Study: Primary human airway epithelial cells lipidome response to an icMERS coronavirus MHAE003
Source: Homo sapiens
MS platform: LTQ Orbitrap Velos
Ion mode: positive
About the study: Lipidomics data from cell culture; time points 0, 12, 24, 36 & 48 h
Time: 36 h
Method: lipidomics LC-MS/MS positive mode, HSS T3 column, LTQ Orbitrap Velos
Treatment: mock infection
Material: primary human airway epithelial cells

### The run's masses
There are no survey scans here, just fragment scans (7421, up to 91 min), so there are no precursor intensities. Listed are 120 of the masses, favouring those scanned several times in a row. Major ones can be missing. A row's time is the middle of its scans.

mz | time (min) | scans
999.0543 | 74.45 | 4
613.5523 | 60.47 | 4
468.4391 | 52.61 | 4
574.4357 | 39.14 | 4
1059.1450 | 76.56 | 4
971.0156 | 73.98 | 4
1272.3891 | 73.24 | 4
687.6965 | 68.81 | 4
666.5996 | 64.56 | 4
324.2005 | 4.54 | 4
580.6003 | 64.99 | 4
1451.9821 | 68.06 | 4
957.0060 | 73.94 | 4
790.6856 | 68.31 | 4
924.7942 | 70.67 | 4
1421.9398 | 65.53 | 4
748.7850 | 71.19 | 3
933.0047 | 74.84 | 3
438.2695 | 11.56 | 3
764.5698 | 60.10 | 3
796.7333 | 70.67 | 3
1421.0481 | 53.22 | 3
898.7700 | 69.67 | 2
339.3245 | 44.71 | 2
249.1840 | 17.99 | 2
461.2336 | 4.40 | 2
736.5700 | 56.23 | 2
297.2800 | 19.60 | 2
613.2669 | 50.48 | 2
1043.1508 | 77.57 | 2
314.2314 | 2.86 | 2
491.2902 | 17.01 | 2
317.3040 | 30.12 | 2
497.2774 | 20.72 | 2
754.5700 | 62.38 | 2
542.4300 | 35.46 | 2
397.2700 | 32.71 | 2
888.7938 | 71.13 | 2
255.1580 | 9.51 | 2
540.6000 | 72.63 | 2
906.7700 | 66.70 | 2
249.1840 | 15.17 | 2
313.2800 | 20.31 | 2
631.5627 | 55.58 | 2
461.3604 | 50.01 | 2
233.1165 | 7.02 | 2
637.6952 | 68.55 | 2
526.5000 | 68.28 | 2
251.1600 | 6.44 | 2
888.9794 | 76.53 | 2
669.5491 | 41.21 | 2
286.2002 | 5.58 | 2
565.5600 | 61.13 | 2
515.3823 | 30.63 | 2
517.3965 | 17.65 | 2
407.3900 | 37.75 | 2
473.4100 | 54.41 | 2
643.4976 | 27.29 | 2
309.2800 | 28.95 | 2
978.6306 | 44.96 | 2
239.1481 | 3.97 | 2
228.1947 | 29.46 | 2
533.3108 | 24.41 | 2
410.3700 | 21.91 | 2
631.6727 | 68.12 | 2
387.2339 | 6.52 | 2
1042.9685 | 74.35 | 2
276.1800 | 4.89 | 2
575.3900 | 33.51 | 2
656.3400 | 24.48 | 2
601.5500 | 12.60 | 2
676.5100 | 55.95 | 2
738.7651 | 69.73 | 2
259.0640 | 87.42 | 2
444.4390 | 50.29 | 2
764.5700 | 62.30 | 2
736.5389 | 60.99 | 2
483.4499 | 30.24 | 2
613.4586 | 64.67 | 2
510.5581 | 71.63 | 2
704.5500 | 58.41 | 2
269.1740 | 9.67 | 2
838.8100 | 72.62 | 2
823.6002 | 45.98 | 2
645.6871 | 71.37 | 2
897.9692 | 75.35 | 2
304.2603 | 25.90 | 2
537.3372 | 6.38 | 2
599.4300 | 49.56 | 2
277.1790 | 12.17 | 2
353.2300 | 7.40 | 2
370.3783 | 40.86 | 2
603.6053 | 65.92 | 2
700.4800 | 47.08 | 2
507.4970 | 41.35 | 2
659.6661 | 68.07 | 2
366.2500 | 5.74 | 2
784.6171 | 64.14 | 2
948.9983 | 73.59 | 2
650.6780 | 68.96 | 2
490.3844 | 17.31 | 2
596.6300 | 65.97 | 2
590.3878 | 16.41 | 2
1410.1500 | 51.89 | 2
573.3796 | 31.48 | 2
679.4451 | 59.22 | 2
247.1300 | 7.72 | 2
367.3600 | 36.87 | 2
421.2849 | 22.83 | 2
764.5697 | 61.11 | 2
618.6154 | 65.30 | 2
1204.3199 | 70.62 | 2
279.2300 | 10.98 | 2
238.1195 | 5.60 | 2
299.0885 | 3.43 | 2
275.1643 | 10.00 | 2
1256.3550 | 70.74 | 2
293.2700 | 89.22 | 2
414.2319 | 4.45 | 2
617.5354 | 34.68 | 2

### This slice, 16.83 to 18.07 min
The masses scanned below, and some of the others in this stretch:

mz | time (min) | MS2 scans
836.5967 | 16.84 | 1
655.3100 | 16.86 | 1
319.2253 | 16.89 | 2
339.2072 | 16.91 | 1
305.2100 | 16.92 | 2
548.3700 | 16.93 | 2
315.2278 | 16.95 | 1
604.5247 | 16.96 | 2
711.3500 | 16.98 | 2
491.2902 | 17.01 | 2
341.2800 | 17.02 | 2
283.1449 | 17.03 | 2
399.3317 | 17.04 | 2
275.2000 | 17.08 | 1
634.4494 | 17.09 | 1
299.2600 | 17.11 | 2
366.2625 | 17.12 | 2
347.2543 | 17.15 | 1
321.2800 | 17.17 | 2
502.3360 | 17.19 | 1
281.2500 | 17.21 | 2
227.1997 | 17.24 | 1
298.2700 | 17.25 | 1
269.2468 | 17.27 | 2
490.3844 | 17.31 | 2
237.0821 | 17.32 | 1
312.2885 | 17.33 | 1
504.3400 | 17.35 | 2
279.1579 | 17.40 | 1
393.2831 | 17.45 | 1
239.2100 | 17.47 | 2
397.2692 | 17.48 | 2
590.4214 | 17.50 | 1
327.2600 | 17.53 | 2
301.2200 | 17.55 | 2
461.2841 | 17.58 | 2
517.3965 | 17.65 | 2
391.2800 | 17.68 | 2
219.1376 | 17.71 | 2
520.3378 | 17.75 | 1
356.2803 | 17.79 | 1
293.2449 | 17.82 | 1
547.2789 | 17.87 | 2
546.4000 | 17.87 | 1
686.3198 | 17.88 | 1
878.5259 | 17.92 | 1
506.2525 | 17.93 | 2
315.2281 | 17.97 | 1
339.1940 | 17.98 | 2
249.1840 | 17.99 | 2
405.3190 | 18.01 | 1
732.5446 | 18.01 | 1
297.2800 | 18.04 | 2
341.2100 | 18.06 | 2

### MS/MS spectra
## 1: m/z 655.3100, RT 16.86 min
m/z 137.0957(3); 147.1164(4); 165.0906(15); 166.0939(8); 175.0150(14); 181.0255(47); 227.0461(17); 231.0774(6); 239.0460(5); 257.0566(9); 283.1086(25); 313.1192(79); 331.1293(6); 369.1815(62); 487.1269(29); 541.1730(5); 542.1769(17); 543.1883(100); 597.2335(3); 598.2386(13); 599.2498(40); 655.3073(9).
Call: Neutral losses: C4H8 to 599.2498. Formula candidates: C40H44N2NaO5+, score 0.26. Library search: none.

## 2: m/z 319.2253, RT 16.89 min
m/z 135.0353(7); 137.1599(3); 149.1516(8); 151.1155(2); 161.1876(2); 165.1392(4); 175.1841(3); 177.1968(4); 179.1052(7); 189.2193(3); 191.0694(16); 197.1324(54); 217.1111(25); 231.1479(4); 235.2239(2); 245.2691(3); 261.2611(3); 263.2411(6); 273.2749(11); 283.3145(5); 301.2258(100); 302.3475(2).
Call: Ion formula probably C20H31O3+. Some main peaks are unassigned, so the spectrum may be mixed.

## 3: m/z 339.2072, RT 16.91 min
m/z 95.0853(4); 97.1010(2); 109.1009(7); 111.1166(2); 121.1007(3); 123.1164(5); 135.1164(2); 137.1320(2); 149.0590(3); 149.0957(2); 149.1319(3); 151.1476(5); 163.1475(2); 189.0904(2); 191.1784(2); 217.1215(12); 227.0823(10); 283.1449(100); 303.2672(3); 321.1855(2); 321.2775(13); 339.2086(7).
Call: Neutral losses: C4H8 to 283.1449. By mass alone: 123.1164 C9H15+, 109.1009 C8H13+. Formula: undetermined. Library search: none.

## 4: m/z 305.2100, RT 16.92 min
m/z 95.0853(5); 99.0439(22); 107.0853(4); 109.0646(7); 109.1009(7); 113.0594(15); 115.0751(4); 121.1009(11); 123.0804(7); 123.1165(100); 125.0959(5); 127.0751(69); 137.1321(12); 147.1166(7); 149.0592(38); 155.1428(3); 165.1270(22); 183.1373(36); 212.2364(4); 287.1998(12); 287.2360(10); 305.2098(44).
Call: The ion is C19H29O3+.
Assigned peaks: 305.2098 precursor; 287.1998 C19H27O2+ loss of H2O; 183.1373 C11H19O2+ loss of C8H10O; 165.1270 C11H17O+ loss of C8H12O2; 149.0592 C9H9O2+ loss of C10H20O; 147.1166 C11H15+ loss of C8H14O3; 137.1321 C10H17+ loss of C9H12O3; 127.0751 C7H11O2+ loss of C12H18O; 125.0959 C8H13O+ loss of C11H16O2; 123.1165 C9H15+ loss of C10H14O3; 123.0804 C8H11O+ loss of C11H18O2; 121.1009 C9H13+ loss of C10H16O3; 113.0594 C6H9O2+ loss of C13H20O; 109.1009 C8H13+ loss of C11H16O3; 109.0646 C7H9O+ loss of C12H20O2; 107.0853 C8H11+ loss of C11H18O3; 99.0439 C5H7O2+; 95.0853 C7H11+

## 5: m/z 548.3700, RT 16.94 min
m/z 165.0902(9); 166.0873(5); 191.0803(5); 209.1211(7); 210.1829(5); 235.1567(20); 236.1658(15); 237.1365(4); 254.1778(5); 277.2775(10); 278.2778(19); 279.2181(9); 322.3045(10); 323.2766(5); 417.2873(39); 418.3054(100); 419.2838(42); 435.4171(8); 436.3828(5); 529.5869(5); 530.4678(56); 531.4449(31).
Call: Ion formula probably C28H55NO7P+. A better scan would help confirm this.

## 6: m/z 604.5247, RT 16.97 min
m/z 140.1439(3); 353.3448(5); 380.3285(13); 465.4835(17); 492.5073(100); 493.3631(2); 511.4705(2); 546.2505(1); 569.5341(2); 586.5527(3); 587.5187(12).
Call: Reads as inorganic or metal-containing ion. A better scan would help confirm this.

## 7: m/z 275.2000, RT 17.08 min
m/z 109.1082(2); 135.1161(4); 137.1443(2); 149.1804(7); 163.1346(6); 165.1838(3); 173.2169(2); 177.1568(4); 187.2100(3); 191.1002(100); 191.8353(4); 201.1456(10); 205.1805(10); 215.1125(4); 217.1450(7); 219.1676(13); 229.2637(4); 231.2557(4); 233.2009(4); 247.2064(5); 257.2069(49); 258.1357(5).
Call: Ion formula probably C18H27O2+. A better scan would help confirm this. Some main peaks are unassigned, so the spectrum may be mixed.

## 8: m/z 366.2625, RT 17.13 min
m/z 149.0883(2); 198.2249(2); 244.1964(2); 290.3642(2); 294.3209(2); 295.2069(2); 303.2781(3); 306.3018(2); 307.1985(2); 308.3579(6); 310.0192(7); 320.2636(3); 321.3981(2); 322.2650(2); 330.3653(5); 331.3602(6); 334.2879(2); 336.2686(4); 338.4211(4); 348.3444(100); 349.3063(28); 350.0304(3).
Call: Ion formula probably C21H36NO4+. A better scan would help confirm this. Some main peaks are unassigned, so the spectrum may be mixed.

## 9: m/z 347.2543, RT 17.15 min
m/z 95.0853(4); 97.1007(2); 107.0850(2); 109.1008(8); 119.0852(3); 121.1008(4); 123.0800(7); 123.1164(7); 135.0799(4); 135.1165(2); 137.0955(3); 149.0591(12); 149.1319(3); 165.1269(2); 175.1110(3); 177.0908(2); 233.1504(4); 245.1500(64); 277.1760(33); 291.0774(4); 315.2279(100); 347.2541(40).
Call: Ion formula probably C22H35O3+. This spectrum alone may not be enough to confirm it. Some main peaks are unassigned, so the spectrum may be mixed.

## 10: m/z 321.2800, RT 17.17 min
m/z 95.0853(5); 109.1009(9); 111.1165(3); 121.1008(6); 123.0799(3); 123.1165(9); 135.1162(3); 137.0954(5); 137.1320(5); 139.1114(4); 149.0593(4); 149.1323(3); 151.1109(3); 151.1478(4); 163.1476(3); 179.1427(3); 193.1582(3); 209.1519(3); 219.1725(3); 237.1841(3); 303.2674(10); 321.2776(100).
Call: Likely formula C21H36O2 ([M+H]+, ion C21H37O2+).
Assigned peaks: 321.2776 precursor; 303.2674 C21H35O+ loss of H2O; 237.1841 C15H25O2+ loss of C6H12; 219.1725 C15H23O+ loss of C6H14O; 209.1519 C13H21O2+ loss of C8H16; 193.1582 C13H21O+ loss of C8H16O; 179.1427 C12H19O+ loss of C9H18O; 163.1476 C12H19+ loss of C9H18O2; 151.1478 C11H19+ loss of C10H18O2; 151.1109 C10H15O+ loss of C11H22O; 149.1323 C11H17+ loss of C10H20O2; 139.1114 C9H15O+ loss of C12H22O; 137.1320 C10H17+ loss of C11H20O2; 137.0954 C9H13O+ loss of C12H24O; 135.1162 C10H15+ loss of C11H22O2; 123.1165 C9H15+ loss of C12H22O2; 123.0799 C8H11O+ loss of C13H26O; 121.1008 C9H13+; 111.1165 C8H15+; 109.1009 C8H13+; 95.0853 C7H11+

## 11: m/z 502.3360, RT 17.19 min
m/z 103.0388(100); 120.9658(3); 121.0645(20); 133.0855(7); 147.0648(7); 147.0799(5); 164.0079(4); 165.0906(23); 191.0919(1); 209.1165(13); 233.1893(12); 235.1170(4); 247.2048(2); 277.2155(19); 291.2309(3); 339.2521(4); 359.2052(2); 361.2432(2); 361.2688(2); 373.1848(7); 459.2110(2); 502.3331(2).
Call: Tentatively CC(C)(C)CC(C)(C)c1ccc(OCCOCCOCCOCCOCCOCC(=O)O)cc1 (C26H44O8, [M+NH4]+). Likely class: Benzene and substituted derivatives.
Chance of each structure for C26H44O8 [M+NH4]+: CC(C)(C)CC(C)(C)c1ccc(OCCOCCOCCOCCOCCOCC(=O)O)cc1 0.68; CCCCCC(C)(C)c1ccc(OCCOCCOCCOCCOCCOCC(=O)O)cc1 0.05; CCCCCCCCc1ccc(OCCOCCOCCOCCOCCOCC(=O)O)cc1 0.04; something else 0.23
Assigned peaks: 502.3331 precursor; 373.1848 C18H29O8+ loss of C8H19N; 339.2521 C20H35O4+ loss of C6H13NO4; 277.2155 C18H29O2+; 235.1170 C10H19O6+; 233.1893 C16H25O+; 209.1165 C12H17O3+; 165.0906 C10H13O2+; 147.0799 C10H11O+; 147.0648 C6H11O4+; 133.0855 C6H13O3+; 121.0645 C8H9O+; 103.0388 C4H7O3+

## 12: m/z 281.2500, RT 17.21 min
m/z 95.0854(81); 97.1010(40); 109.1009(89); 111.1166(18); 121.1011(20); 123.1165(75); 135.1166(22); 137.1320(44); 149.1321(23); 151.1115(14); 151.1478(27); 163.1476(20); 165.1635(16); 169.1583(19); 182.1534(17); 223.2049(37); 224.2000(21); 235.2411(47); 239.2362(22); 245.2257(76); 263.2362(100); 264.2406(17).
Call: Formula: undetermined. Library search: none.

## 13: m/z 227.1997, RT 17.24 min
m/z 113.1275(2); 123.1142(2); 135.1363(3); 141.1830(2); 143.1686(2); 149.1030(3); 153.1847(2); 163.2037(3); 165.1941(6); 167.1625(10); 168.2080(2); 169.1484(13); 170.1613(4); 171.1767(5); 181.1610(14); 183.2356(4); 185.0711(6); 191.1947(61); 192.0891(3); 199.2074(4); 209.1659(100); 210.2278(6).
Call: The ion is C14H27O2+. A better scan would help confirm this. Some main peaks are unassigned, so the spectrum may be mixed.

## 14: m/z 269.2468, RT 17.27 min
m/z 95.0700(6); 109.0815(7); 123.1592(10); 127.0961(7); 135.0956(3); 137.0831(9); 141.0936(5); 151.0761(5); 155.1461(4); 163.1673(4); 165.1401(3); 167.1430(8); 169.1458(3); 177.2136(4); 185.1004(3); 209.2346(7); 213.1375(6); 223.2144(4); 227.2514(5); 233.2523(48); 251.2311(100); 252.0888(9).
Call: The ion is C17H33O2+. A better scan would help confirm this. Some main peaks are unassigned, so the spectrum may be mixed.

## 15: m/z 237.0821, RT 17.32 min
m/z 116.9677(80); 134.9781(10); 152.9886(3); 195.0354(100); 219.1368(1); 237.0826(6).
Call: Reads as inorganic or metal-containing ion.

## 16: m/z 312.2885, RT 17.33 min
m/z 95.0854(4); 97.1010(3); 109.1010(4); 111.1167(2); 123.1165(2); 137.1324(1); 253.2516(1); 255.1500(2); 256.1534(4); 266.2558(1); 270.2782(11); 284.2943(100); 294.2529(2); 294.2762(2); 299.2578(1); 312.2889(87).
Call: Likely formula C19H37NO2 ([M+H]+, ion C19H38NO2+).
Chance of each structure for C19H37NO2 [M+H]+: N-formyloctadecanamide, CCCCCCCCCCCCCCCCCC(=O)NC=O 0.19; something else 0.81
Assigned peaks: 312.2889 precursor; 284.2943 C18H38NO+ loss of CO; 270.2782 C17H36NO+ loss of C2H2O

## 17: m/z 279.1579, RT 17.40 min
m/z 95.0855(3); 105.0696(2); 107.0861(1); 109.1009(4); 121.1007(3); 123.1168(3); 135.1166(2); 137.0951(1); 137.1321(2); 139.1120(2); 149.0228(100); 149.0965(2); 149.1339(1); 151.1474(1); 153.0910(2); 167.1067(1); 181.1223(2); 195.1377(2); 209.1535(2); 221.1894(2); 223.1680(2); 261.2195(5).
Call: C16H22O4, [M+H]+: Dibutyl phthalate or an isomer (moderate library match). CCCCOC(=O)c1ccccc1C(=O)OCCCC.
Assigned peaks: 149.0228 C8H5O3+ loss of C8H18O; 139.1120 C9H15O+ loss of C7H8O3; 137.1321 C10H17+ loss of C6H6O4; 137.0951 C9H13O+ loss of C7H10O3; 135.1166 C10H15+ loss of C6H8O4; 123.1168 C9H15+ loss of C7H8O4; 121.1007 C9H13+ loss of C7H10O4; 109.1009 C8H13+ loss of C8H10O4; 95.0855 C7H11+ loss of C9H12O4

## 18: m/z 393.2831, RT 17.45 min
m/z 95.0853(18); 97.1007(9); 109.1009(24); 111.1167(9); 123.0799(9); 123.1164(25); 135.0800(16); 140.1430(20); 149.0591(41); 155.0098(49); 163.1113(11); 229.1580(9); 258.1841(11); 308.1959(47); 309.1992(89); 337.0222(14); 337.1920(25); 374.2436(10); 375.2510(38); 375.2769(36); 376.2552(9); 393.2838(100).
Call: By mass alone: 140.1430 C9H18N+, 123.1164 C9H15+, 111.1167 C8H15+, 109.1009 C8H13+, 97.1007 C7H13+, 95.0853 C7H11+. Formula: undetermined. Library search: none.

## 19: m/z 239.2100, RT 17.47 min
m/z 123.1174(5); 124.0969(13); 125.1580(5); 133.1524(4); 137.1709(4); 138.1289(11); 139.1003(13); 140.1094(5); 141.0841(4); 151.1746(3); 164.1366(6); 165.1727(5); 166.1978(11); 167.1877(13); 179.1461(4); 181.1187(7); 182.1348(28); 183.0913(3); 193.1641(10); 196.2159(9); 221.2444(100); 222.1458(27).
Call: The ion is C14H27N2O+. A better scan would help confirm this. Some main peaks are unassigned, so the spectrum may be mixed.

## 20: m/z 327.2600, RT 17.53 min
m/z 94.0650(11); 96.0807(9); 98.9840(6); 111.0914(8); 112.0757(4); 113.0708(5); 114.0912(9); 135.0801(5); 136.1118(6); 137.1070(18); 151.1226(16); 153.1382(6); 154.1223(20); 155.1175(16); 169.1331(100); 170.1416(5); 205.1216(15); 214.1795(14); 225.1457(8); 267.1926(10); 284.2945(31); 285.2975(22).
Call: By mass alone: 113.0708 C5H9N2O+, 111.0914 C6H11N2+, 96.0807 C6H10N+, 94.0650 C6H8N+. Formula: undetermined. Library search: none.

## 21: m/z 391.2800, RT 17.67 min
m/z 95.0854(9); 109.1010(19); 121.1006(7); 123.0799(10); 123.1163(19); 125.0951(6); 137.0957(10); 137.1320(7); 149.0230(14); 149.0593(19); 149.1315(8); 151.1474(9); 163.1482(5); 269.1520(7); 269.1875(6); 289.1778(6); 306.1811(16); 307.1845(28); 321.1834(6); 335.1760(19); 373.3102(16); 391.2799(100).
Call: Likely formula C22H40O4 ([M+Na]+, ion C22H40NaO4+).
Assigned peaks: 391.2799 precursor; 289.1778 C16H26NaO3+ loss of C6H14O; 163.1482 C12H19+; 151.1474 C11H19+; 149.1315 C11H17+; 149.0593 C9H9O2+; 137.1320 C10H17+; 137.0957 C9H13O+; 125.0951 C8H13O+; 123.1163 C9H15+; 123.0799 C8H11O+; 121.1006 C9H13+; 109.1010 C8H13+; 95.0854 C7H11+

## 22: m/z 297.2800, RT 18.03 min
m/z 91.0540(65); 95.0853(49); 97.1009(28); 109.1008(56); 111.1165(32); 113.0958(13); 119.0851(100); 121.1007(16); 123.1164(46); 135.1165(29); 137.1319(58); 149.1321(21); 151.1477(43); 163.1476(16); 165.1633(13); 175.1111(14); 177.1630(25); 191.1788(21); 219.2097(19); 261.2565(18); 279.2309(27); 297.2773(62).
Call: By mass alone: 165.1633 C12H21+, 151.1477 C11H19+, 137.1319 C10H17+, 123.1164 C9H15+, 111.1165 C8H15+, 109.1008 C8H13+, 97.1009 C7H13+, 95.0853 C7H11+, 91.0540 C7H7+. Often a marker: 91.0540 (benzyl or tropylium); isomers are possible. Formula: undetermined. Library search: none.

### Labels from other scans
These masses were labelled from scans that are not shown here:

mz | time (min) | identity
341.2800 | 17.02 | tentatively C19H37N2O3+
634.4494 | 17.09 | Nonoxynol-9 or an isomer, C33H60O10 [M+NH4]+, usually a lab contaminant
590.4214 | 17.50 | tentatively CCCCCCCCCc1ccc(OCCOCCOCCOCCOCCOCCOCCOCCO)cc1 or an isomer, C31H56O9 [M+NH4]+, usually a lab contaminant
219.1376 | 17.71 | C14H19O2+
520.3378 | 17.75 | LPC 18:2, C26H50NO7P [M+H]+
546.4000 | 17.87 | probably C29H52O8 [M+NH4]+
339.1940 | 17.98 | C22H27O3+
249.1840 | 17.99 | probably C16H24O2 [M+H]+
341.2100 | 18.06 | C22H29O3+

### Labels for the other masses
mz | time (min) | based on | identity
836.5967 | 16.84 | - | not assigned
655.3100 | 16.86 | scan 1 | not assigned
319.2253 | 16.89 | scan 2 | tentatively C20H31O3+ (the spectrum may be mixed)
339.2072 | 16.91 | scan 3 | not assigned
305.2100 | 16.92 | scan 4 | C19H29O3+
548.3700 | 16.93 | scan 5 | tentatively C28H55NO7P+
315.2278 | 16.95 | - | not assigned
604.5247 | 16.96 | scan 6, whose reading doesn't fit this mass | not assigned
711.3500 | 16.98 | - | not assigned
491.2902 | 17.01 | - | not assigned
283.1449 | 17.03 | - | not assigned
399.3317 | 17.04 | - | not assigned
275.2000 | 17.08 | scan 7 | tentatively C18H27O2+ (the spectrum may be mixed)
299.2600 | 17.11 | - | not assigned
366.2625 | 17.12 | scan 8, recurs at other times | tentatively C21H36NO4+ (the spectrum may be mixed) (perhaps background, or a peak's tail)
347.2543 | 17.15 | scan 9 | tentatively C22H35O3+ (the spectrum may be mixed)
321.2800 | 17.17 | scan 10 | probably C21H36O2 [M+H]+
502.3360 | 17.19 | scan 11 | tentatively CC(C)(C)CC(C)(C)c1ccc(OCCOCCOCCOCCOCCOCC(=O)O)cc1, C26H44O8 [M+NH4]+, usually a lab contaminant
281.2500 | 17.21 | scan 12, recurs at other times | not assigned (perhaps background, or a peak's tail)
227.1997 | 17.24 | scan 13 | probably C14H27O2+ (the spectrum may be mixed)
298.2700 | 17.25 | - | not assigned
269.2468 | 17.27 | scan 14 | probably C17H33O2+ (the spectrum may be mixed)
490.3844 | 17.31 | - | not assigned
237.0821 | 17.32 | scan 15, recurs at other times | probably an inorganic or metal-containing ion (perhaps background, or a peak's tail)
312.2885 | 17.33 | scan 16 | probably C19H37NO2 [M+H]+
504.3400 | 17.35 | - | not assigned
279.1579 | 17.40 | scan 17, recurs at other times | tentatively Dibutyl phthalate or an isomer, C16H22O4 [M+H]+, usually a lab contaminant (perhaps background, or a peak's tail)
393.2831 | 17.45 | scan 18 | not assigned
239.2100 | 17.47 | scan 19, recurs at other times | probably C14H27N2O+ (the spectrum may be mixed) (perhaps background, or a peak's tail)
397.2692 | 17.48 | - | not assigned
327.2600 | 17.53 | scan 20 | not assigned
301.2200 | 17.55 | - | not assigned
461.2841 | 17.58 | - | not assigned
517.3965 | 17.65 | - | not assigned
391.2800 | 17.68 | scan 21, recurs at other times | probably C22H40O4 [M+Na]+ (perhaps background, or a peak's tail)
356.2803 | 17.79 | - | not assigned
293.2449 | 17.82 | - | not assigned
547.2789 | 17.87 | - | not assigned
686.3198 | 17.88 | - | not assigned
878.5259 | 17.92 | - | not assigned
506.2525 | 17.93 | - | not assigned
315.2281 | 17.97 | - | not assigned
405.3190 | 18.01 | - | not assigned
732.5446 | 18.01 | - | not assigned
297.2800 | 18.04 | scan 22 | not assigned